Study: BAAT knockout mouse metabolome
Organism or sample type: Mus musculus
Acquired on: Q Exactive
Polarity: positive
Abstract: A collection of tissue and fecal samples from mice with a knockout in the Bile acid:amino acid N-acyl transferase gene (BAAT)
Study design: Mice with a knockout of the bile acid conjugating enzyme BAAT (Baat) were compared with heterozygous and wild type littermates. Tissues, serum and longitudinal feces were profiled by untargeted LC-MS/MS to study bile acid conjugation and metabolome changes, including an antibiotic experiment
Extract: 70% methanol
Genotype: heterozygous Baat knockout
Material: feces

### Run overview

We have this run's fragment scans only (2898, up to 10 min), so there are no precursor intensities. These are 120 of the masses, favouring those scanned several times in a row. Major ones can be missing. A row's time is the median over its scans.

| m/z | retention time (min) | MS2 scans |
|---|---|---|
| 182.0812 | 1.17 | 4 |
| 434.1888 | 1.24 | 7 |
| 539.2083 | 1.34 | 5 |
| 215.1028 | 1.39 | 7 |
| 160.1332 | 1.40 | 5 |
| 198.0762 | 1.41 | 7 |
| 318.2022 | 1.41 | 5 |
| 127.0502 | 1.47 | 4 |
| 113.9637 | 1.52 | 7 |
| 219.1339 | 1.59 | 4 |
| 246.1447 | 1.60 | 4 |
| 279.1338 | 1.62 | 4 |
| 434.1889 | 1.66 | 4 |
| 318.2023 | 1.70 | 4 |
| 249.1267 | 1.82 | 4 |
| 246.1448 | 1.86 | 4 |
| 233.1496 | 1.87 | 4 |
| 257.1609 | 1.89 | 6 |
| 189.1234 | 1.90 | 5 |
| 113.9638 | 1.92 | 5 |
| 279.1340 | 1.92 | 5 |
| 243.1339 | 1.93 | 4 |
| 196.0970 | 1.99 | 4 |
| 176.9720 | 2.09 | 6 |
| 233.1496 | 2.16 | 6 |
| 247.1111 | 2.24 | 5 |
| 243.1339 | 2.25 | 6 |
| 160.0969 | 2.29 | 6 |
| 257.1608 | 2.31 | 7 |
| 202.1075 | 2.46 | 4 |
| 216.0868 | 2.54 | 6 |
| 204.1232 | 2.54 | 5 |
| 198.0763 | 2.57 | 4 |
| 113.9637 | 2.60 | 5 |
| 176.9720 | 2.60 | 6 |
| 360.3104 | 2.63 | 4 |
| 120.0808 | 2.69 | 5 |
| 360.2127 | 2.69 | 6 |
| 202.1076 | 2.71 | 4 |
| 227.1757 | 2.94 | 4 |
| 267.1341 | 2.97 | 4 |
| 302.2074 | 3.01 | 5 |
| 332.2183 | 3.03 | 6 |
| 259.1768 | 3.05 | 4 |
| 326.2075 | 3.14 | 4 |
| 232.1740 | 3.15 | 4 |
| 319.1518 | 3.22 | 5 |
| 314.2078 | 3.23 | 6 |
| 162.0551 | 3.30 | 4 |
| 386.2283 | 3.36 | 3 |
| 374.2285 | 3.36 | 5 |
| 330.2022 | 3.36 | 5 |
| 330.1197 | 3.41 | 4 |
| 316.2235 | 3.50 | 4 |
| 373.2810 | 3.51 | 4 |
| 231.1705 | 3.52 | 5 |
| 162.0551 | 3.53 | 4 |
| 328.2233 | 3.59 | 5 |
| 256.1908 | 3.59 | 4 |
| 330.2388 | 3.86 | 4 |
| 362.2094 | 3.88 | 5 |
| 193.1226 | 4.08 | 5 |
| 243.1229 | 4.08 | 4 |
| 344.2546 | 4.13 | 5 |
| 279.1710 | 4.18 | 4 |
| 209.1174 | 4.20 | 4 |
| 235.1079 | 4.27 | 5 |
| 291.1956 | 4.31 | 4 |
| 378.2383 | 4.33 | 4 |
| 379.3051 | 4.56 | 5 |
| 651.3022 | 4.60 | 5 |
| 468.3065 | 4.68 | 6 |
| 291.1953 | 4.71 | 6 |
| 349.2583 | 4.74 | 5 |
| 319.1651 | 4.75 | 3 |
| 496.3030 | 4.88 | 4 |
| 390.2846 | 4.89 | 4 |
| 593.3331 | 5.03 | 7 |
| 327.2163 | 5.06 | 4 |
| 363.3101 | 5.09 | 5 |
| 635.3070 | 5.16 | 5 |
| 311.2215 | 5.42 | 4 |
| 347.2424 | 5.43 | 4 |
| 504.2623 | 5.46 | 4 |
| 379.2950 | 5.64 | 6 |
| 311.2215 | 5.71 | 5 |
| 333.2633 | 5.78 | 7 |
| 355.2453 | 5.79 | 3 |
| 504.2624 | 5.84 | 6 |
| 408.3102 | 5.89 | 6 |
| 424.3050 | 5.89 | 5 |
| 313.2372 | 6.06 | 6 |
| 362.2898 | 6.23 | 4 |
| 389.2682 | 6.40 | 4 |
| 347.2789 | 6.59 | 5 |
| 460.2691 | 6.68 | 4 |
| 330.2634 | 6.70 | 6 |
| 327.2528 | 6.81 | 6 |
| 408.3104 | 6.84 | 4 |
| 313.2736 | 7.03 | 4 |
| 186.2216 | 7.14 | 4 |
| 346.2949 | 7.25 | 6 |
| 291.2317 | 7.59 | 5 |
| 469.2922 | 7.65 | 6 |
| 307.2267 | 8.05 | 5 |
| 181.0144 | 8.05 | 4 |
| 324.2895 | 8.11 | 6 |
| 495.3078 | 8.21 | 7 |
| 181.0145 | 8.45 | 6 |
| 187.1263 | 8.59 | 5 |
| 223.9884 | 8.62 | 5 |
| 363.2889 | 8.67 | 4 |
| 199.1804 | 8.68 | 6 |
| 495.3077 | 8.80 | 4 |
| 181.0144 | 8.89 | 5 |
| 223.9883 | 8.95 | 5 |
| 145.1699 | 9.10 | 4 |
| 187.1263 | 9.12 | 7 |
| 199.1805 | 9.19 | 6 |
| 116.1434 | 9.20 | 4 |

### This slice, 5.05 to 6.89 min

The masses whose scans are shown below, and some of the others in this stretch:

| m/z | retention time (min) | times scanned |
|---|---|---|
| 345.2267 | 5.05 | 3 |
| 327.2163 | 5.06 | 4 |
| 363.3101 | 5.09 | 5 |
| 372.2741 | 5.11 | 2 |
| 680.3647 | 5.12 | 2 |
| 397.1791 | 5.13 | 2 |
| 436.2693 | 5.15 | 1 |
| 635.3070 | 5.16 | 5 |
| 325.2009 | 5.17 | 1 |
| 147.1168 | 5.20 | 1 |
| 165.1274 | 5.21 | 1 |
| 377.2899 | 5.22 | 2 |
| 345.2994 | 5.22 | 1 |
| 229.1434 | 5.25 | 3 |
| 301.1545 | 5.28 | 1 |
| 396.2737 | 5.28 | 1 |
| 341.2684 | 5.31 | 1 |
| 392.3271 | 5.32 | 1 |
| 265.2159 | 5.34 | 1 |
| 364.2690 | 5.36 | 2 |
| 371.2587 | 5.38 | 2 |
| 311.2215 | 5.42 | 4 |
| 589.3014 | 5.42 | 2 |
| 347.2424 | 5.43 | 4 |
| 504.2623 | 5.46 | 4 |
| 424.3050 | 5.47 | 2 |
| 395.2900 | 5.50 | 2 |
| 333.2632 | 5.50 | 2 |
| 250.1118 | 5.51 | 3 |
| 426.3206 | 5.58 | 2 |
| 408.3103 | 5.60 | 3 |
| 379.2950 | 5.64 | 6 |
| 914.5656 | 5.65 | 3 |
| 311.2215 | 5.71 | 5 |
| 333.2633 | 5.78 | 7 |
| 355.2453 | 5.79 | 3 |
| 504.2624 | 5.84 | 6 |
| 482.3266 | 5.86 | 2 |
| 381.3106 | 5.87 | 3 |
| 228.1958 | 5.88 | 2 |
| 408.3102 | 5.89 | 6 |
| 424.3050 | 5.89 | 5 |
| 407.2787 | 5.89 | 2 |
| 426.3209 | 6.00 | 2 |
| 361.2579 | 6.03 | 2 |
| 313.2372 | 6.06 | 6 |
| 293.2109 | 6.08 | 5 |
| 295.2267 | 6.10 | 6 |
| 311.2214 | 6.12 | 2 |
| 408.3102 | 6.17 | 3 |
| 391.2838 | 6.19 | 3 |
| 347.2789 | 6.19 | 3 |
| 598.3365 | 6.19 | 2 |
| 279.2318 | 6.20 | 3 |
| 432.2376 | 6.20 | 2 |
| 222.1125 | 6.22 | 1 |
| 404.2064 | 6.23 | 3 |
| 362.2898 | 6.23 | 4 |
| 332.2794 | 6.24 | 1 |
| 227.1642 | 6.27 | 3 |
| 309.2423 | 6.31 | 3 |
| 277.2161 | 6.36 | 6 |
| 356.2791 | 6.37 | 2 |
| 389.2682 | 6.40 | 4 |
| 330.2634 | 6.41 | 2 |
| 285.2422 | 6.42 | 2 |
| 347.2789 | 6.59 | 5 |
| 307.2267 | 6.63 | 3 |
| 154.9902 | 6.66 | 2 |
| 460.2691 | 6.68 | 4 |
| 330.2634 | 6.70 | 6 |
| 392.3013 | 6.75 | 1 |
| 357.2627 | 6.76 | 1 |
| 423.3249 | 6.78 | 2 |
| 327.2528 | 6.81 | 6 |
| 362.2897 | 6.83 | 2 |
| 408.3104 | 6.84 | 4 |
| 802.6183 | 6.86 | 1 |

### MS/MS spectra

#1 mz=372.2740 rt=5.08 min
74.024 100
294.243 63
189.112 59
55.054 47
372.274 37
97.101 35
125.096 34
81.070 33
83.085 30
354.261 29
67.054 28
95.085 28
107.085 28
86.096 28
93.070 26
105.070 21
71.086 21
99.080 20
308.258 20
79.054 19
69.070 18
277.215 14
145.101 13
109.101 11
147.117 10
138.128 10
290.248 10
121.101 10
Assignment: C20H38NO5+; most likely C20H37NO5 as [M+H]+. No structure assigned.
Assigned peaks: 372.274 = C20H38NO5+ precursor; 308.258 = C19H34NO2+ (loss of CH2O2 + H2O); 294.243 = C18H32NO2+ (loss of C2H6O3); 290.248 = C19H32NO+; 277.215 = C18H29O2+; 189.112 = C9H17O4+ (loss of C11H21NO); 147.117 = C11H15+; 145.101 = C11H13+; 138.128 = C9H16N+; 125.096 = C8H13O+; 121.101 = C9H13+; 109.101 = C8H13+; 107.085 = C8H11+; 105.070 = C8H9+; 99.080 = C6H11O+; 97.101 = C7H13+; 95.085 = C7H11+; 93.070 = C7H9+; 86.096 = C5H12N+; 83.085 = C6H11+; 81.070 = C6H9+; 79.054 = C6H7+; 74.024 = C2H4NO2+; 71.086 = C5H11+; 69.070 = C5H9+; 67.054 = C5H7+; 55.054 = C4H7+

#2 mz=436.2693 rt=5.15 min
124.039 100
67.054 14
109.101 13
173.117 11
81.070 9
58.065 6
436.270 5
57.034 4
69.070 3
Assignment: Level 4: C24H38NO6+.
Assigned peaks: 436.270 = C24H38NO6+ precursor; 173.117 = C9H17O3+; 109.101 = C8H13+; 81.070 = C6H9+; 67.054 = C5H7+

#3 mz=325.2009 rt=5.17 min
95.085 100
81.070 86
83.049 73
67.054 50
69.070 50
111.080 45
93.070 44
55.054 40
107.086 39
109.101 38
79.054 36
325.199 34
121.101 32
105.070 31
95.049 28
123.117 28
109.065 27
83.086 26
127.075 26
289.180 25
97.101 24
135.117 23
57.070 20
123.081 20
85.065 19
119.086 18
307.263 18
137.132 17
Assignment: Composition C18H29O5+; not identified further.
Assigned peaks: 325.199 = C18H29O5+ precursor; 289.180 = C18H25O3+ (loss of 2 H2O); 137.132 = C10H17+ (loss of C8H12O5); 135.117 = C10H15+ (loss of C8H14O5); 127.075 = C7H11O2+ (loss of C11H18O3); 123.117 = C9H15+; 123.081 = C8H11O+; 121.101 = C9H13+; 119.086 = C9H11+; 111.080 = C7H11O+; 109.101 = C8H13+; 109.065 = C7H9O+; 107.086 = C8H11+; 105.070 = C8H9+; 97.101 = C7H13+; 95.085 = C7H11+; 95.049 = C6H7O+; 93.070 = C7H9+; 85.065 = C5H9O+; 83.086 = C6H11+; 83.049 = C5H7O+; 81.070 = C6H9+; 79.054 = C6H7+; 69.070 = C5H9+; 67.054 = C5H7+; 57.070 = C4H9+; 55.054 = C4H7+

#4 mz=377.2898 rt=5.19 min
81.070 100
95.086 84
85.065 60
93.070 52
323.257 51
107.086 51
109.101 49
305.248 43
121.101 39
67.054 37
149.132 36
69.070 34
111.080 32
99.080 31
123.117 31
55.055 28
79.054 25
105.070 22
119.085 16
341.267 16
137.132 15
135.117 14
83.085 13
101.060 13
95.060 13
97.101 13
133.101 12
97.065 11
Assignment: Composition C20H41O6+; not identified further.
Assigned peaks: 323.257 = C20H35O3+ (loss of 3 H2O); 305.248 = C20H33O2+; 149.132 = C11H17+; 137.132 = C10H17+; 135.117 = C10H15+; 133.101 = C10H13+; 123.117 = C9H15+; 121.101 = C9H13+; 119.085 = C9H11+; 111.080 = C7H11O+; 109.101 = C8H13+; 107.086 = C8H11+; 105.070 = C8H9+; 101.060 = C5H9O2+; 99.080 = C6H11O+; 97.101 = C7H13+; 97.065 = C6H9O+; 95.086 = C7H11+; 93.070 = C7H9+; 85.065 = C5H9O+; 83.085 = C6H11+; 81.070 = C6H9+; 79.054 = C6H7+; 69.070 = C5H9+; 67.054 = C5H7+; 55.055 = C4H7+

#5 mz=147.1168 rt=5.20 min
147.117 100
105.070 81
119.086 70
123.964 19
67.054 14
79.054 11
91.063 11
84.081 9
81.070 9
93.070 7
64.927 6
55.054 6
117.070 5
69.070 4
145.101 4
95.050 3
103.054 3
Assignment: Formula only (level 4): ion C11H15+; adduct uncertain.
Assigned peaks: 147.117 = C11H15+ precursor; 119.086 = C9H11+ (loss of C2H4); 117.070 = C9H9+ (loss of C2H6); 105.070 = C8H9+ (loss of C3H6); 93.070 = C7H9+ (loss of C4H6); 81.070 = C6H9+ (loss of C5H6); 79.054 = C6H7+ (loss of C5H8); 69.070 = C5H9+ (loss of C6H6); 67.054 = C5H7+ (loss of C6H8); 55.054 = C4H7+ (loss of C7H8)

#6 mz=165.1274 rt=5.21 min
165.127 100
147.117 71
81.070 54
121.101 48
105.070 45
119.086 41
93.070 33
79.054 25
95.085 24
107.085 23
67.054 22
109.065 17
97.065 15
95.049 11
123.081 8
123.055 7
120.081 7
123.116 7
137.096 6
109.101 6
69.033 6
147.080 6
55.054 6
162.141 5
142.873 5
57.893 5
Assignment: Composition C11H17O+; not identified further. Likely class: Organooxygen compounds. May be an in-source fragment.
Assigned peaks: 165.127 = C11H17O+ precursor; 147.117 = C11H15+ (loss of H2O); 137.096 = C9H13O+ (loss of C2H4); 123.116 = C9H15+ (loss of C2H2O); 123.081 = C8H11O+ (loss of C3H6); 121.101 = C9H13+ (loss of C2H4O); 119.086 = C9H11+ (loss of C2H6O); 109.101 = C8H13+ (loss of C3H4O); 109.065 = C7H9O+ (loss of C4H8); 107.085 = C8H11+ (loss of C3H6O); 105.070 = C8H9+ (loss of C3H8O); 97.065 = C6H9O+ (loss of C5H8); 95.085 = C7H11+ (loss of C4H6O); 95.049 = C6H7O+ (loss of C5H10); 93.070 = C7H9+ (loss of C4H8O); 81.070 = C6H9+ (loss of C5H8O); 79.054 = C6H7+ (loss of C5H10O); 69.033 = C4H5O+ (loss of C7H12); 67.054 = C5H7+ (loss of C6H10O); 55.054 = C4H7+ (loss of C7H10O)

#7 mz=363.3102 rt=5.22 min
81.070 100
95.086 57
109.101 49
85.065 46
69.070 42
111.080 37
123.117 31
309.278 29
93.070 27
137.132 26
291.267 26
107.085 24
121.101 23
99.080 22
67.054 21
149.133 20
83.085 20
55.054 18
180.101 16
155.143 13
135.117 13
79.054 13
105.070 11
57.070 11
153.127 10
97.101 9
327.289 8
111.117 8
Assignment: C20H43O5+; most likely C20H42O5 as [M+H]+. No structure assigned.
Assigned peaks: 327.289 = C20H39O3+ (loss of 2 H2O); 309.278 = C20H37O2+ (loss of 3 H2O); 291.267 = C20H35O+; 155.143 = C10H19O+; 153.127 = C10H17O+; 149.133 = C11H17+; 137.132 = C10H17+; 135.117 = C10H15+; 123.117 = C9H15+; 121.101 = C9H13+; 111.117 = C8H15+; 111.080 = C7H11O+; 109.101 = C8H13+; 107.085 = C8H11+; 105.070 = C8H9+; 99.080 = C6H11O+; 97.101 = C7H13+; 95.086 = C7H11+; 93.070 = C7H9+; 85.065 = C5H9O+; 83.085 = C6H11+; 81.070 = C6H9+; 79.054 = C6H7+; 69.070 = C5H9+; 67.054 = C5H7+; 57.070 = C4H9+; 55.054 = C4H7+

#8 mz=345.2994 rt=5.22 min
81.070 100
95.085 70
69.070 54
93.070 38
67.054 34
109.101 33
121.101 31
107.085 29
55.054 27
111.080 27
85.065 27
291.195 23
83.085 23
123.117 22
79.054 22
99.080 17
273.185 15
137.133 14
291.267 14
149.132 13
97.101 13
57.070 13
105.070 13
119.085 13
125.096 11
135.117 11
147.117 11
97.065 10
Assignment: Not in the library, but it fragments like FA 18:1;O2 offset by +30.0470 = +C2H6. So [M+H]+ of C20H40O4. The scaffold is a hypothesis.
Assigned peaks: 291.267 = C20H35O+ (loss of 3 H2O); 149.132 = C11H17+; 147.117 = C11H15+; 137.133 = C10H17+; 135.117 = C10H15+; 125.096 = C8H13O+; 123.117 = C9H15+; 121.101 = C9H13+; 119.085 = C9H11+; 111.080 = C7H11O+; 109.101 = C8H13+; 107.085 = C8H11+; 105.070 = C8H9+; 99.080 = C6H11O+; 97.101 = C7H13+; 97.065 = C6H9O+; 95.085 = C7H11+; 93.070 = C7H9+; 85.065 = C5H9O+; 83.085 = C6H11+; 81.070 = C6H9+; 79.054 = C6H7+; 69.070 = C5H9+; 67.054 = C5H7+; 57.070 = C4H9+; 55.054 = C4H7+

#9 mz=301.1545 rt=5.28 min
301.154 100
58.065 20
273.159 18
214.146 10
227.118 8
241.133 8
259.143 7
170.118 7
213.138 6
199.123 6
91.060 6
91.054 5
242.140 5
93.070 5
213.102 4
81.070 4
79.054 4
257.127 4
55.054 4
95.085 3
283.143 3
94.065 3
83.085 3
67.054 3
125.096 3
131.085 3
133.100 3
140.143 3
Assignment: Best ion formula, uncertain: C17H21N2O3+.
Assigned peaks: 301.154 = C17H21N2O3+ precursor; 283.143 = C17H19N2O2+ (loss of H2O); 273.159 = C16H21N2O2+ (loss of CO); 241.133 = C15H17N2O+ (loss of C2H4O2); 227.118 = C14H15N2O+ (loss of C3H6O2); 214.146 = C14H18N2+•; 213.138 = C14H17N2+ (loss of C3H4O3); 213.102 = C13H13N2O+ (loss of C4H8O2); 199.123 = C13H15N2+ (loss of C4H6O3); 170.118 = C9H16NO2+ (loss of C8H5NO); 133.100 = C10H13+ (loss of C7H8N2O3); 131.085 = C10H11+ (loss of C7H10N2O3); 125.096 = C8H13O+ (loss of C9H8N2O2); 95.085 = C7H11+; 94.065 = C6H8N+; 93.070 = C7H9+; 91.054 = C7H7+; 83.085 = C6H11+; 81.070 = C6H9+; 79.054 = C6H7+; 67.054 = C5H7+; 58.065 = C3H8N+; 55.054 = C4H7+

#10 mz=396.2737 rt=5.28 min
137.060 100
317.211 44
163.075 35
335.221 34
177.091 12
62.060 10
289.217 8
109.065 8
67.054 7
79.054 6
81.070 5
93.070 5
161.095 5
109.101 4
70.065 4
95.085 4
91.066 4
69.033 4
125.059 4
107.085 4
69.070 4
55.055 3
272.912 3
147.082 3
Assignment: Composition C22H38NO5+; not identified further.
Assigned peaks: 335.221 = C20H31O4+ (loss of C2H7NO); 317.211 = C20H29O3+; 289.217 = C19H29O2+ (loss of C3H9NO3); 177.091 = C11H13O2+; 163.075 = C10H11O2+; 161.095 = C11H13O+; 137.060 = C8H9O2+; 109.101 = C8H13+; 109.065 = C7H9O+; 95.085 = C7H11+; 93.070 = C7H9+; 81.070 = C6H9+; 79.054 = C6H7+; 70.065 = C4H8N+; 67.054 = C5H7+; 62.060 = C2H8NO+

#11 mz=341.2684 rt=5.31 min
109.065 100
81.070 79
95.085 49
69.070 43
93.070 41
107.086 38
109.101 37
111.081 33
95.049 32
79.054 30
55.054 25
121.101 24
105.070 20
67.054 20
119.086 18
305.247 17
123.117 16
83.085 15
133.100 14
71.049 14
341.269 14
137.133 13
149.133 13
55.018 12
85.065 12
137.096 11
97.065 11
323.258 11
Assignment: Composition C20H37O4+; not identified further.
Assigned peaks: 341.269 = C20H37O4+ precursor; 323.258 = C20H35O3+ (loss of H2O); 305.247 = C20H33O2+ (loss of 2 H2O); 149.133 = C11H17+ (loss of C9H20O4); 137.133 = C10H17+; 137.096 = C9H13O+; 133.100 = C10H13+; 123.117 = C9H15+; 121.101 = C9H13+; 119.086 = C9H11+; 111.081 = C7H11O+; 109.101 = C8H13+; 109.065 = C7H9O+; 107.086 = C8H11+; 105.070 = C8H9+; 97.065 = C6H9O+; 95.085 = C7H11+; 95.049 = C6H7O+; 93.070 = C7H9+; 85.065 = C5H9O+; 83.085 = C6H11+; 81.070 = C6H9+; 79.054 = C6H7+; 71.049 = C4H7O+; 69.070 = C5H9+; 67.054 = C5H7+; 55.054 = C4H7+; 55.018 = C3H3O+

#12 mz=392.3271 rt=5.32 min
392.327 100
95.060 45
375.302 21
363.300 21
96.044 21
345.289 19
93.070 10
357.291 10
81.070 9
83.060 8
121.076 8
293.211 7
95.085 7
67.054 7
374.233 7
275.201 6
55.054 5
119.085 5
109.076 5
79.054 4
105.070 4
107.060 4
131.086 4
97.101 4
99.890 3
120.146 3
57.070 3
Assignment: Best ion formula, uncertain: C23H42N3O2+.
Assigned peaks: 392.327 = C23H42N3O2+ precursor; 375.302 = C23H39N2O2+ (loss of NH3); 363.300 = C22H39N2O2+ (loss of CH3N); 357.291 = C23H37N2O+ (loss of H2O + NH3); 345.289 = C22H37N2O+ (loss of CH5NO); 275.201 = C18H27O2+ (loss of C5H15N3); 131.086 = C10H11+; 121.076 = C7H9N2+; 119.085 = C9H11+; 109.076 = C6H9N2+; 107.060 = C6H7N2+; 105.070 = C8H9+; 97.101 = C7H13+; 96.044 = C5H6NO+; 95.085 = C7H11+; 95.060 = C5H7N2+; 93.070 = C7H9+; 83.060 = C4H7N2+; 81.070 = C6H9+; 79.054 = C6H7+; 67.054 = C5H7+; 57.070 = C4H9+; 55.054 = C4H7+

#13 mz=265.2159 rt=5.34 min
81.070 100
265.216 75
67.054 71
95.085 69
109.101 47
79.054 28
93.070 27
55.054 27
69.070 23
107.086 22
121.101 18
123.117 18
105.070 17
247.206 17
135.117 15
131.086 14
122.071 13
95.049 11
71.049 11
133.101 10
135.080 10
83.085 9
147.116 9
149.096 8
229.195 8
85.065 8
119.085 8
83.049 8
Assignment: Composition C17H29O2+; not identified further.
Assigned peaks: 265.216 = C17H29O2+ precursor; 247.206 = C17H27O+ (loss of H2O); 229.195 = C17H25+ (loss of 2 H2O); 149.096 = C10H13O+ (loss of C7H16O); 147.116 = C11H15+ (loss of C6H14O2); 135.117 = C10H15+ (loss of C7H14O2); 135.080 = C9H11O+ (loss of C8H18O); 133.101 = C10H13+ (loss of C7H16O2); 131.086 = C10H11+; 123.117 = C9H15+ (loss of C8H14O2); 121.101 = C9H13+ (loss of C8H16O2); 119.085 = C9H11+ (loss of C8H18O2); 109.101 = C8H13+ (loss of C9H16O2); 107.086 = C8H11+ (loss of C9H18O2); 105.070 = C8H9+ (loss of C9H20O2); 95.085 = C7H11+ (loss of C10H18O2); 95.049 = C6H7O+ (loss of C11H22O); 93.070 = C7H9+ (loss of C10H20O2); 85.065 = C5H9O+ (loss of C12H20O); 83.085 = C6H11+ (loss of C11H18O2); 83.049 = C5H7O+ (loss of C12H22O); 81.070 = C6H9+ (loss of C11H20O2); 79.054 = C6H7+ (loss of C11H22O2); 71.049 = C4H7O+ (loss of C13H22O); 69.070 = C5H9+ (loss of C12H20O2); 67.054 = C5H7+ (loss of C12H22O2); 55.054 = C4H7+

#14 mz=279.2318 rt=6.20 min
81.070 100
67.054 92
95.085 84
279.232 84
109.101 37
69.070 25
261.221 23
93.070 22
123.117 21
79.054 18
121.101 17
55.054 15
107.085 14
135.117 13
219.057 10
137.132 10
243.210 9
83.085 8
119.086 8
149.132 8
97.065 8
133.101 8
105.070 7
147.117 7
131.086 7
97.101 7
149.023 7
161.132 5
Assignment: Composition C18H31O2+; not identified further. Likely class: Fatty Acyls.
Assigned peaks: 279.232 = C18H31O2+ precursor; 261.221 = C18H29O+ (loss of H2O); 243.210 = C18H27+ (loss of 2 H2O); 161.132 = C12H17+ (loss of C6H14O2); 149.132 = C11H17+ (loss of C7H14O2); 147.117 = C11H15+ (loss of C7H16O2); 137.132 = C10H17+ (loss of C8H14O2); 135.117 = C10H15+ (loss of C8H16O2); 133.101 = C10H13+ (loss of C8H18O2); 131.086 = C10H11+; 123.117 = C9H15+ (loss of C9H16O2); 121.101 = C9H13+ (loss of C9H18O2); 119.086 = C9H11+ (loss of C9H20O2); 109.101 = C8H13+ (loss of C10H18O2); 107.085 = C8H11+ (loss of C10H20O2); 105.070 = C8H9+ (loss of C10H22O2); 97.101 = C7H13+ (loss of C11H18O2); 97.065 = C6H9O+ (loss of C12H22O); 95.085 = C7H11+ (loss of C11H20O2); 93.070 = C7H9+ (loss of C11H22O2); 83.085 = C6H11+ (loss of C12H20O2); 81.070 = C6H9+ (loss of C12H22O2); 79.054 = C6H7+; 69.070 = C5H9+; 67.054 = C5H7+; 55.054 = C4H7+

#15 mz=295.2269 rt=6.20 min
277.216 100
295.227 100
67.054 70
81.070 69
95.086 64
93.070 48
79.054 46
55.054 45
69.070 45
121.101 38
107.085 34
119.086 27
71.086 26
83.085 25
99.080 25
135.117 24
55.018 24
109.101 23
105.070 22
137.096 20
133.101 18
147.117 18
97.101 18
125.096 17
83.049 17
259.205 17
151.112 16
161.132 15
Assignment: Composition C18H31O3+; not identified further.
Assigned peaks: 295.227 = C18H31O3+ precursor; 277.216 = C18H29O2+ (loss of H2O); 259.205 = C18H27O+ (loss of 2 H2O); 161.132 = C12H17+ (loss of C6H14O3); 151.112 = C10H15O+ (loss of C8H16O2); 147.117 = C11H15+ (loss of C7H16O3); 137.096 = C9H13O+ (loss of C9H18O2); 135.117 = C10H15+ (loss of C8H16O3); 133.101 = C10H13+ (loss of C8H18O3); 125.096 = C8H13O+ (loss of C10H18O2); 121.101 = C9H13+ (loss of C9H18O3); 119.086 = C9H11+ (loss of C9H20O3); 109.101 = C8H13+ (loss of C10H18O3); 107.085 = C8H11+ (loss of C10H20O3); 105.070 = C8H9+ (loss of C10H22O3); 99.080 = C6H11O+ (loss of C12H20O2); 97.101 = C7H13+ (loss of C11H18O3); 95.086 = C7H11+; 93.070 = C7H9+; 83.085 = C6H11+; 83.049 = C5H7O+; 81.070 = C6H9+; 79.054 = C6H7+; 71.086 = C5H11+; 69.070 = C5H9+; 67.054 = C5H7+; 55.054 = C4H7+; 55.018 = C3H3O+

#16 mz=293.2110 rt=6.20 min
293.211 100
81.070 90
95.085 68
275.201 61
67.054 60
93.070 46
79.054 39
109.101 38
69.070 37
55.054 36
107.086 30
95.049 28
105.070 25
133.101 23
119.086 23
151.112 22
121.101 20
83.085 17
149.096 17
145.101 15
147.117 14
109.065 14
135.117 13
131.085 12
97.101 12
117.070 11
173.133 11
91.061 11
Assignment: Composition C18H29O3+; not identified further. May be an in-source fragment.
Assigned peaks: 293.211 = C18H29O3+ precursor; 275.201 = C18H27O2+ (loss of H2O); 173.133 = C13H17+ (loss of C5H12O3); 151.112 = C10H15O+ (loss of C8H14O2); 149.096 = C10H13O+ (loss of C8H16O2); 147.117 = C11H15+ (loss of C7H14O3); 145.101 = C11H13+ (loss of C7H16O3); 135.117 = C10H15+ (loss of C8H14O3); 133.101 = C10H13+ (loss of C8H16O3); 131.085 = C10H11+ (loss of C8H18O3); 121.101 = C9H13+ (loss of C9H16O3); 119.086 = C9H11+ (loss of C9H18O3); 117.070 = C9H9+ (loss of C9H20O3); 109.101 = C8H13+ (loss of C10H16O3); 109.065 = C7H9O+ (loss of C11H20O2); 107.086 = C8H11+ (loss of C10H18O3); 105.070 = C8H9+ (loss of C10H20O3); 97.101 = C7H13+ (loss of C11H16O3); 95.085 = C7H11+ (loss of C11H18O3); 95.049 = C6H7O+ (loss of C12H22O2); 93.070 = C7H9+; 83.085 = C6H11+; 81.070 = C6H9+; 79.054 = C6H7+; 69.070 = C5H9+; 67.054 = C5H7+; 55.054 = C4H7+

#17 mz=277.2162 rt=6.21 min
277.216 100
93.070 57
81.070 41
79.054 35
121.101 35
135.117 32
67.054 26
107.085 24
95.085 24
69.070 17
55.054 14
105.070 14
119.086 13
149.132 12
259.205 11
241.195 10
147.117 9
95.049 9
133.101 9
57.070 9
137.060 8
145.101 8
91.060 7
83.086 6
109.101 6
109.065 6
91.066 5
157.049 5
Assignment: Composition C18H29O2+; not identified further. Likely class: Fatty Acyls.
Assigned peaks: 277.216 = C18H29O2+ precursor; 259.205 = C18H27O+ (loss of H2O); 241.195 = C18H25+ (loss of 2 H2O); 149.132 = C11H17+ (loss of C7H12O2); 147.117 = C11H15+ (loss of C7H14O2); 145.101 = C11H13+ (loss of C7H16O2); 137.060 = C8H9O2+ (loss of C10H20); 135.117 = C10H15+ (loss of C8H14O2); 133.101 = C10H13+ (loss of C8H16O2); 121.101 = C9H13+ (loss of C9H16O2); 119.086 = C9H11+ (loss of C9H18O2); 109.101 = C8H13+ (loss of C10H16O2); 109.065 = C7H9O+ (loss of C11H20O); 107.085 = C8H11+ (loss of C10H18O2); 105.070 = C8H9+ (loss of C10H20O2); 95.085 = C7H11+ (loss of C11H18O2); 95.049 = C6H7O+ (loss of C12H22O); 93.070 = C7H9+ (loss of C11H20O2); 83.086 = C6H11+ (loss of C12H18O2); 81.070 = C6H9+ (loss of C12H20O2); 79.054 = C6H7+ (loss of C12H22O2); 69.070 = C5H9+; 67.054 = C5H7+; 57.070 = C4H9+; 55.054 = C4H7+

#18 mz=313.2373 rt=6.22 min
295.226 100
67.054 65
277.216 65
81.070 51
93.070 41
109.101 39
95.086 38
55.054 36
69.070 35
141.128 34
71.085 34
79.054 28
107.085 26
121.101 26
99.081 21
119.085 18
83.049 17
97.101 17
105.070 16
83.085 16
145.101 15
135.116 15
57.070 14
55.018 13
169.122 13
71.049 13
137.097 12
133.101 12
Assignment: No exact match. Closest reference: FA 18:3;O ([M+H]+ 295.2268), shifted by +18.0106 (+H2O). Ion formula C18H33O4+. Suggests water added: a hydrated form, or a less dehydrated ion of the same compound. The scaffold is a hypothesis.
Assigned peaks: 295.226 = C18H31O3+ (loss of H2O); 277.216 = C18H29O2+ (loss of 2 H2O); 169.122 = C10H17O2+ (loss of C8H16O2); 145.101 = C11H13+; 141.128 = C9H17O+ (loss of C9H16O3); 137.097 = C9H13O+ (loss of C9H20O3); 135.116 = C10H15+ (loss of C8H18O4); 133.101 = C10H13+; 121.101 = C9H13+ (loss of C9H20O4); 119.085 = C9H11+; 109.101 = C8H13+; 107.085 = C8H11+; 105.070 = C8H9+; 99.081 = C6H11O+; 97.101 = C7H13+; 95.086 = C7H11+; 93.070 = C7H9+; 83.085 = C6H11+; 83.049 = C5H7O+; 81.070 = C6H9+; 79.054 = C6H7+; 71.085 = C5H11+; 71.049 = C4H7O+; 69.070 = C5H9+; 67.054 = C5H7+; 57.070 = C4H9+; 55.054 = C4H7+

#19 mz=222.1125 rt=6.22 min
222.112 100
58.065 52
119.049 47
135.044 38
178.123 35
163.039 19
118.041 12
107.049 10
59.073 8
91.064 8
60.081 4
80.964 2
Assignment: Composition C12H16NO3+; not identified further.
Assigned peaks: 222.112 = C12H16NO3+ precursor; 178.123 = C11H16NO+ (loss of CO2); 163.039 = C9H7O3+ (loss of C3H9N); 135.044 = C8H7O2+ (loss of C4H9NO); 119.049 = C8H7O+ (loss of C4H9NO2); 118.041 = C8H6O+•; 107.049 = C7H7O+ (loss of C5H9NO2); 60.081 = C3H10N+ (loss of C9H6O3); 58.065 = C3H8N+ (loss of C9H8O3)

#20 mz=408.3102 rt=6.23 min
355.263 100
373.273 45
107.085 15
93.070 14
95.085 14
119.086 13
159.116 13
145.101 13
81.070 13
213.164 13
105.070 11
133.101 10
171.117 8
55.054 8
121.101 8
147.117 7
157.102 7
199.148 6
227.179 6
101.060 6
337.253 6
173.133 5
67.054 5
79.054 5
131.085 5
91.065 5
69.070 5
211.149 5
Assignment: Composition C24H42NO4+; not identified further.
Structure candidates for C24H38O4 [M+NH4]+, most likely first: Apocholic acid, CC(CCC(=O)O)C1CCC2=C3CCC4CC(O)CCC4(C)C3CC(O)C21C: 0.37; 7alpha-hydroxy-3-oxo-5beta-cholan-24-oate, CC(CCC(=O)O)C1CCC2C3C(O)CC4CC(=O)CCC4(C)C3CCC12C: 0.07; something else: 0.56
Assigned peaks: 373.273 = C24H37O3+ (loss of H2O + NH3); 355.263 = C24H35O2+ (loss of 2 H2O + NH3); 337.253 = C24H33O+; 213.164 = C16H21+; 211.149 = C16H19+; 199.148 = C15H19+; 173.133 = C13H17+; 171.117 = C13H15+; 159.116 = C12H15+; 157.102 = C12H13+; 147.117 = C11H15+; 145.101 = C11H13+; 133.101 = C10H13+; 131.085 = C10H11+; 121.101 = C9H13+; 119.086 = C9H11+; 107.085 = C8H11+; 105.070 = C8H9+; 101.060 = C5H9O2+; 95.085 = C7H11+; 93.070 = C7H9+; 81.070 = C6H9+; 79.054 = C6H7+; 69.070 = C5H9+; 67.054 = C5H7+; 55.054 = C4H7+

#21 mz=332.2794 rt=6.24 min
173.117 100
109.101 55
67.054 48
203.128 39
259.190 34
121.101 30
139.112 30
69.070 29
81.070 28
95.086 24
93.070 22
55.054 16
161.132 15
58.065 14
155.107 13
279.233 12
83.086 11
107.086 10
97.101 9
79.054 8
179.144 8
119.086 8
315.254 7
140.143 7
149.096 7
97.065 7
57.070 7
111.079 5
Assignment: Composition C18H38NO4+; not identified further. Likely class: Fatty Acyls.
Assigned peaks: 315.254 = C18H35O4+ (loss of NH3); 279.233 = C18H31O2+ (loss of 2 H2O + NH3); 259.190 = C14H27O4+ (loss of C4H11N); 203.128 = C10H19O4+ (loss of C8H19N); 179.144 = C12H19O+; 173.117 = C9H17O3+ (loss of C9H21NO); 161.132 = C12H17+; 155.107 = C9H15O2+; 149.096 = C10H13O+; 139.112 = C9H15O+; 121.101 = C9H13+; 119.086 = C9H11+; 111.079 = C7H11O+; 109.101 = C8H13+; 107.086 = C8H11+; 97.101 = C7H13+; 97.065 = C6H9O+; 95.086 = C7H11+; 93.070 = C7H9+; 83.086 = C6H11+; 81.070 = C6H9+; 79.054 = C6H7+; 69.070 = C5H9+; 67.054 = C5H7+; 57.070 = C4H9+; 55.054 = C4H7+

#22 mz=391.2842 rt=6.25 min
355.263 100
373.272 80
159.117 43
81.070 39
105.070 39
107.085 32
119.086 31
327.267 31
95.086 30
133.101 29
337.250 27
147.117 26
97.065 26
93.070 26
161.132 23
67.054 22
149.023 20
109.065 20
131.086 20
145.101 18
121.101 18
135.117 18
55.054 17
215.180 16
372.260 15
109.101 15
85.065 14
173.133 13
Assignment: Composition C24H39O4+; not identified further.
Assigned peaks: 373.272 = C24H37O3+ (loss of H2O); 355.263 = C24H35O2+ (loss of 2 H2O); 327.267 = C23H35O+ (loss of CH2O2 + H2O); 215.180 = C16H23+ (loss of C8H16O4); 173.133 = C13H17+; 161.132 = C12H17+; 159.117 = C12H15+; 149.023 = C8H5O3+; 147.117 = C11H15+; 145.101 = C11H13+; 135.117 = C10H15+; 133.101 = C10H13+; 131.086 = C10H11+; 121.101 = C9H13+; 119.086 = C9H11+; 109.101 = C8H13+; 109.065 = C7H9O+; 107.085 = C8H11+; 105.070 = C8H9+; 97.065 = C6H9O+; 95.086 = C7H11+; 93.070 = C7H9+; 85.065 = C5H9O+; 81.070 = C6H9+; 67.054 = C5H7+; 55.054 = C4H7+

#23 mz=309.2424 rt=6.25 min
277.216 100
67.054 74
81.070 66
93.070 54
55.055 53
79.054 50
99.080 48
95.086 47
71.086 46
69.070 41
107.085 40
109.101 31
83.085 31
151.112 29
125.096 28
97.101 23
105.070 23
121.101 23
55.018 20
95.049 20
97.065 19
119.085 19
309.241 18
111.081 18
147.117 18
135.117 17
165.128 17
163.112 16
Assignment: Composition C19H33O3+; not identified further.
Assigned peaks: 309.241 = C19H33O3+ precursor; 277.216 = C18H29O2+ (loss of CH4O); 165.128 = C11H17O+ (loss of C8H16O2); 163.112 = C11H15O+ (loss of C8H18O2); 151.112 = C10H15O+ (loss of C9H18O2); 147.117 = C11H15+ (loss of C8H18O3); 135.117 = C10H15+ (loss of C9H18O3); 125.096 = C8H13O+ (loss of C11H20O2); 121.101 = C9H13+ (loss of C10H20O3); 119.085 = C9H11+ (loss of C10H22O3); 111.081 = C7H11O+ (loss of C12H22O2); 109.101 = C8H13+; 107.085 = C8H11+; 105.070 = C8H9+; 99.080 = C6H11O+; 97.101 = C7H13+; 97.065 = C6H9O+; 95.086 = C7H11+; 95.049 = C6H7O+; 93.070 = C7H9+; 83.085 = C6H11+; 81.070 = C6H9+; 79.054 = C6H7+; 71.086 = C5H11+; 69.070 = C5H9+; 67.054 = C5H7+; 55.055 = C4H7+; 55.018 = C3H3O+

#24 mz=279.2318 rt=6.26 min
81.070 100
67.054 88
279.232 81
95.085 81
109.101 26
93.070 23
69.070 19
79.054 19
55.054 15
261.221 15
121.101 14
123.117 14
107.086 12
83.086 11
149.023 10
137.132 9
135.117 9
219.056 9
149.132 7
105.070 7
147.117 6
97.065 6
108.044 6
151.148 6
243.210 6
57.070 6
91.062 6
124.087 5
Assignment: Composition C18H31O2+; not identified further.
Assigned peaks: 279.232 = C18H31O2+ precursor; 261.221 = C18H29O+ (loss of H2O); 243.210 = C18H27+ (loss of 2 H2O); 151.148 = C11H19+ (loss of C7H12O2); 149.132 = C11H17+ (loss of C7H14O2); 147.117 = C11H15+ (loss of C7H16O2); 137.132 = C10H17+ (loss of C8H14O2); 135.117 = C10H15+ (loss of C8H16O2); 123.117 = C9H15+ (loss of C9H16O2); 121.101 = C9H13+ (loss of C9H18O2); 109.101 = C8H13+ (loss of C10H18O2); 107.086 = C8H11+ (loss of C10H20O2); 105.070 = C8H9+ (loss of C10H22O2); 97.065 = C6H9O+ (loss of C12H22O); 95.085 = C7H11+ (loss of C11H20O2); 93.070 = C7H9+ (loss of C11H22O2); 83.086 = C6H11+ (loss of C12H20O2); 81.070 = C6H9+ (loss of C12H22O2); 79.054 = C6H7+; 69.070 = C5H9+; 67.054 = C5H7+; 57.070 = C4H9+; 55.054 = C4H7+

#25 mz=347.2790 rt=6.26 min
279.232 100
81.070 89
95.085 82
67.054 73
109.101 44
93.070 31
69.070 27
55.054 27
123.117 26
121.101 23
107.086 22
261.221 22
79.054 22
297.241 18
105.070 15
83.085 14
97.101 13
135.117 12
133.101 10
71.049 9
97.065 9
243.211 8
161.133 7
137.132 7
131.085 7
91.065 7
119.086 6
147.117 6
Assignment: C19H39O5+; most likely C19H38O5 as [M+H]+. No structure assigned. Likely class: Fatty Acyls.
Assigned peaks: 279.232 = C18H31O2+; 261.221 = C18H29O+; 243.211 = C18H27+; 161.133 = C12H17+; 147.117 = C11H15+; 137.132 = C10H17+; 135.117 = C10H15+; 133.101 = C10H13+; 131.085 = C10H11+; 123.117 = C9H15+; 121.101 = C9H13+; 119.086 = C9H11+; 109.101 = C8H13+; 107.086 = C8H11+; 105.070 = C8H9+; 97.101 = C7H13+; 97.065 = C6H9O+; 95.085 = C7H11+; 93.070 = C7H9+; 83.085 = C6H11+; 81.070 = C6H9+; 79.054 = C6H7+; 71.049 = C4H7O+; 69.070 = C5H9+; 67.054 = C5H7+; 55.054 = C4H7+

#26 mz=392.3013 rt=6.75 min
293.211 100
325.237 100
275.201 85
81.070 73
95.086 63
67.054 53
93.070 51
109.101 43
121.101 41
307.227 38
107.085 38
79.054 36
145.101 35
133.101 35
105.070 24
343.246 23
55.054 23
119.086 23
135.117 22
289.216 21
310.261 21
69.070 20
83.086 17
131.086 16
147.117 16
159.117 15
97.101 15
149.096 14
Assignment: C20H42NO6+; most likely C20H38O6 as [M+NH4]+. No structure assigned.
Structure candidates for C20H38O6 [M+NH4]+, most likely first: Dimethyl (+/-)-phloionate, COC(=O)CCCCCCCC(O)C(O)CCCCCCCC(=O)OC: 0.20; something else: 0.80
Assigned peaks: 325.237 = C19H33O4+; 307.227 = C19H31O3+; 293.211 = C18H29O3+; 289.216 = C19H29O2+; 275.201 = C18H27O2+; 159.117 = C12H15+; 149.096 = C10H13O+; 147.117 = C11H15+; 145.101 = C11H13+; 135.117 = C10H15+; 133.101 = C10H13+; 131.086 = C10H11+; 121.101 = C9H13+; 119.086 = C9H11+; 109.101 = C8H13+; 107.085 = C8H11+; 105.070 = C8H9+; 97.101 = C7H13+; 95.086 = C7H11+; 93.070 = C7H9+; 83.086 = C6H11+; 81.070 = C6H9+; 79.054 = C6H7+; 69.070 = C5H9+; 67.054 = C5H7+; 55.054 = C4H7+

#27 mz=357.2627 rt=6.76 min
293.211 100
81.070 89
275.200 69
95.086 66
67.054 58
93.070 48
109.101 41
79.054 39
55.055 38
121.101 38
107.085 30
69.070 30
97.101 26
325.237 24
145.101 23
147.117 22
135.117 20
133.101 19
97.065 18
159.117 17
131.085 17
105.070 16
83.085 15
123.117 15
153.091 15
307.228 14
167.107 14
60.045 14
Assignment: C20H37O5+; most likely C20H36O5 as [M+H]+. No structure assigned.
Assigned peaks: 325.237 = C19H33O4+ (loss of CH4O); 307.228 = C19H31O3+; 293.211 = C18H29O3+; 275.200 = C18H27O2+; 167.107 = C10H15O2+ (loss of C10H22O3); 159.117 = C12H15+; 153.091 = C9H13O2+; 147.117 = C11H15+; 145.101 = C11H13+; 135.117 = C10H15+; 133.101 = C10H13+; 131.085 = C10H11+; 123.117 = C9H15+; 121.101 = C9H13+; 109.101 = C8H13+; 107.085 = C8H11+; 105.070 = C8H9+; 97.101 = C7H13+; 97.065 = C6H9O+; 95.086 = C7H11+; 93.070 = C7H9+; 83.085 = C6H11+; 81.070 = C6H9+; 79.054 = C6H7+; 69.070 = C5H9+; 67.054 = C5H7+; 55.055 = C4H7+

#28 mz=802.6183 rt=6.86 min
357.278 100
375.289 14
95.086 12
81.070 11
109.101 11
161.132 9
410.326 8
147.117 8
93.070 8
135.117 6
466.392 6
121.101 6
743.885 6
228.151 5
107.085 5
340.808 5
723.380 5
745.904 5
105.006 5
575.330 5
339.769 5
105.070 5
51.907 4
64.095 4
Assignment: Composition C48H84NO8+; not identified further. This ion alone may not settle the call.
Assigned peaks: 410.326 = C24H44NO4+; 375.289 = C24H39O3+; 357.278 = C24H37O2+; 161.132 = C12H17+; 147.117 = C11H15+; 135.117 = C10H15+; 121.101 = C9H13+; 109.101 = C8H13+; 107.085 = C8H11+; 105.070 = C8H9+; 95.086 = C7H11+; 93.070 = C7H9+; 81.070 = C6H9+

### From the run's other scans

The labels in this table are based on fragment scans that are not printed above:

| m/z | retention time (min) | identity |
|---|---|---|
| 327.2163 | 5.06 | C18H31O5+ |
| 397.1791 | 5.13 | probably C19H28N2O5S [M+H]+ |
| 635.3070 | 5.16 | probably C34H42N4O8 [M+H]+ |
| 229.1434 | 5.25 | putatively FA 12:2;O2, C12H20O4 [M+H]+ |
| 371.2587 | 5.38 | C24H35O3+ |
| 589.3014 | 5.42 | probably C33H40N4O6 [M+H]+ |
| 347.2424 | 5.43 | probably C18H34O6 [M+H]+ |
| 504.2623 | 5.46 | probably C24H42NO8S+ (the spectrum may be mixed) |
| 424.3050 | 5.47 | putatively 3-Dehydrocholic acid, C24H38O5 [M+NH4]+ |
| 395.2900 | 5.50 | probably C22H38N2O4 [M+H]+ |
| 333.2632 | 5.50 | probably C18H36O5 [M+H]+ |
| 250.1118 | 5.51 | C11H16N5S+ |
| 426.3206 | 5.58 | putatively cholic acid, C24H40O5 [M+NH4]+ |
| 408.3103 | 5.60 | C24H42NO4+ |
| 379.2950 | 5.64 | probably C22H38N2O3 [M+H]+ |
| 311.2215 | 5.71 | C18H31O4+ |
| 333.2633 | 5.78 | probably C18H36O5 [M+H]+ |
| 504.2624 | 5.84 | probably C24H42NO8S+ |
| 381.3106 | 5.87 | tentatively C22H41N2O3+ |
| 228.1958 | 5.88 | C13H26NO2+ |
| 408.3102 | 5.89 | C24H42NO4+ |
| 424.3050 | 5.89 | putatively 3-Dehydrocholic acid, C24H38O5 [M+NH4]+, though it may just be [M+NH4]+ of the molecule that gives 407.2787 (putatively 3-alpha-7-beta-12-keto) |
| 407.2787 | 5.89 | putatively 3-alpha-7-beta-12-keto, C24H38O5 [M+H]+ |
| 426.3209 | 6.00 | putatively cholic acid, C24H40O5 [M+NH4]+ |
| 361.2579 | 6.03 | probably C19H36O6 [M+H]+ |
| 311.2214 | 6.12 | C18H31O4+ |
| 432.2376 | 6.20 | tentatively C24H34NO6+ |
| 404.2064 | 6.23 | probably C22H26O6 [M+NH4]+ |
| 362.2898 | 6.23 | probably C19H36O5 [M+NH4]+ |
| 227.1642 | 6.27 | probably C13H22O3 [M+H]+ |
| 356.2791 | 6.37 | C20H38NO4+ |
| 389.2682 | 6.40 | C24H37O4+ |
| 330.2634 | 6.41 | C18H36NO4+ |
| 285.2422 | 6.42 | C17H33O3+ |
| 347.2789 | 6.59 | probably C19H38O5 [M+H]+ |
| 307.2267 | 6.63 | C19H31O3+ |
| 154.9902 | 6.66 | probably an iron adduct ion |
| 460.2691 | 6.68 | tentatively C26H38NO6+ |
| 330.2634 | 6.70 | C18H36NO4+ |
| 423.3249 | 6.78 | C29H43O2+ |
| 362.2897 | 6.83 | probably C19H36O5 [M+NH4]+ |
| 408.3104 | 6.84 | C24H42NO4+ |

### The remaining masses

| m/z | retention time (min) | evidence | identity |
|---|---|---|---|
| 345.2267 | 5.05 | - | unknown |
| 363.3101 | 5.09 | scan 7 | probably C20H42O5 [M+H]+ |
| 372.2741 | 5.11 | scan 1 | probably C20H37NO5 [M+H]+ |
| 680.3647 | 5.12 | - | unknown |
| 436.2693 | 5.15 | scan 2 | C24H38NO6+ |
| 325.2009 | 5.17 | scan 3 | C18H29O5+ |
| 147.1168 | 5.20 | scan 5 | C11H15+ |
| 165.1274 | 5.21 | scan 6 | C11H17O+ |
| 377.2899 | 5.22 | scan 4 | C20H41O6+ |
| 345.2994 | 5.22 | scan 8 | probably C20H40O4 [M+H]+ |
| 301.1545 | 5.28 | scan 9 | tentatively C17H21N2O3+ |
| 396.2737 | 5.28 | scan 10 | C22H38NO5+ |
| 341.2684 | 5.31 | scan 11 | C20H37O4+ |
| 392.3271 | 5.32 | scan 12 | tentatively C23H42N3O2+ |
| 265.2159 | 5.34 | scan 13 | C17H29O2+ |
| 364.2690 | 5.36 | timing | probably [M+NH4]+ of the molecule that gives 347.2424 (C18H34O6) |
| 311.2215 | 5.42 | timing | probably [M+H-2H2O]+ of the molecule that gives 347.2424 (C18H34O6) |
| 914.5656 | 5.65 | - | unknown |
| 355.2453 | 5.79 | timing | probably [M+Na]+ of the molecule that gives 333.2633 (C18H36O5) |
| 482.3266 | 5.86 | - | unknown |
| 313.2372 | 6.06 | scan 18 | C18H33O4+ |
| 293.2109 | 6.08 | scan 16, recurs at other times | C18H29O3+ (perhaps background, or a peak's tail) |
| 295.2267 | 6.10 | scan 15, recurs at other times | C18H31O3+ (perhaps background, or a peak's tail) |
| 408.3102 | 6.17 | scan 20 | C24H42NO4+ |
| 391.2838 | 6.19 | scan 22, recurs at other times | C24H39O4+ (perhaps background, or a peak's tail) |
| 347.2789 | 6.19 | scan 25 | probably C19H38O5 [M+H]+ |
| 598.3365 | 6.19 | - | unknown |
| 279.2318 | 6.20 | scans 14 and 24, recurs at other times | C18H31O2+ (perhaps background, or a peak's tail) |
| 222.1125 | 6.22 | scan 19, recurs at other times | C12H16NO3+ (perhaps background, or a peak's tail) |
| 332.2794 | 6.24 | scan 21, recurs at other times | C18H38NO4+ (perhaps background, or a peak's tail) |
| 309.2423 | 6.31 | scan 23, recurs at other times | C19H33O3+ (perhaps background, or a peak's tail) |
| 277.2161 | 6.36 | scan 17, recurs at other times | C18H29O2+ (perhaps background, or a peak's tail) |
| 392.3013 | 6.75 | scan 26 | probably C20H38O6 [M+NH4]+ |
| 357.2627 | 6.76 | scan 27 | probably C20H36O5 [M+H]+ |
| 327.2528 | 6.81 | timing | probably [M+H-H2O]+ of the molecule that gives 362.2897 (C19H36O5) |
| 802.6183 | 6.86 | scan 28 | probably C48H84NO8+ |

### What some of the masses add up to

- At 5.43 min, 3 masses probably come from one molecule, C18H34O6: 347.2424 [M+H]+, 364.2690 [M+NH4]+ and 311.2215 [M+H-2H2O]+.
- At 5.78 min, 2 masses probably come from one molecule, C18H36O5: 333.2633 [M+H]+ and 355.2453 [M+Na]+.
- At 6.83 min, 2 masses probably come from one molecule, C19H36O5: 362.2897 [M+NH4]+ and 327.2528 [M+H-H2O]+.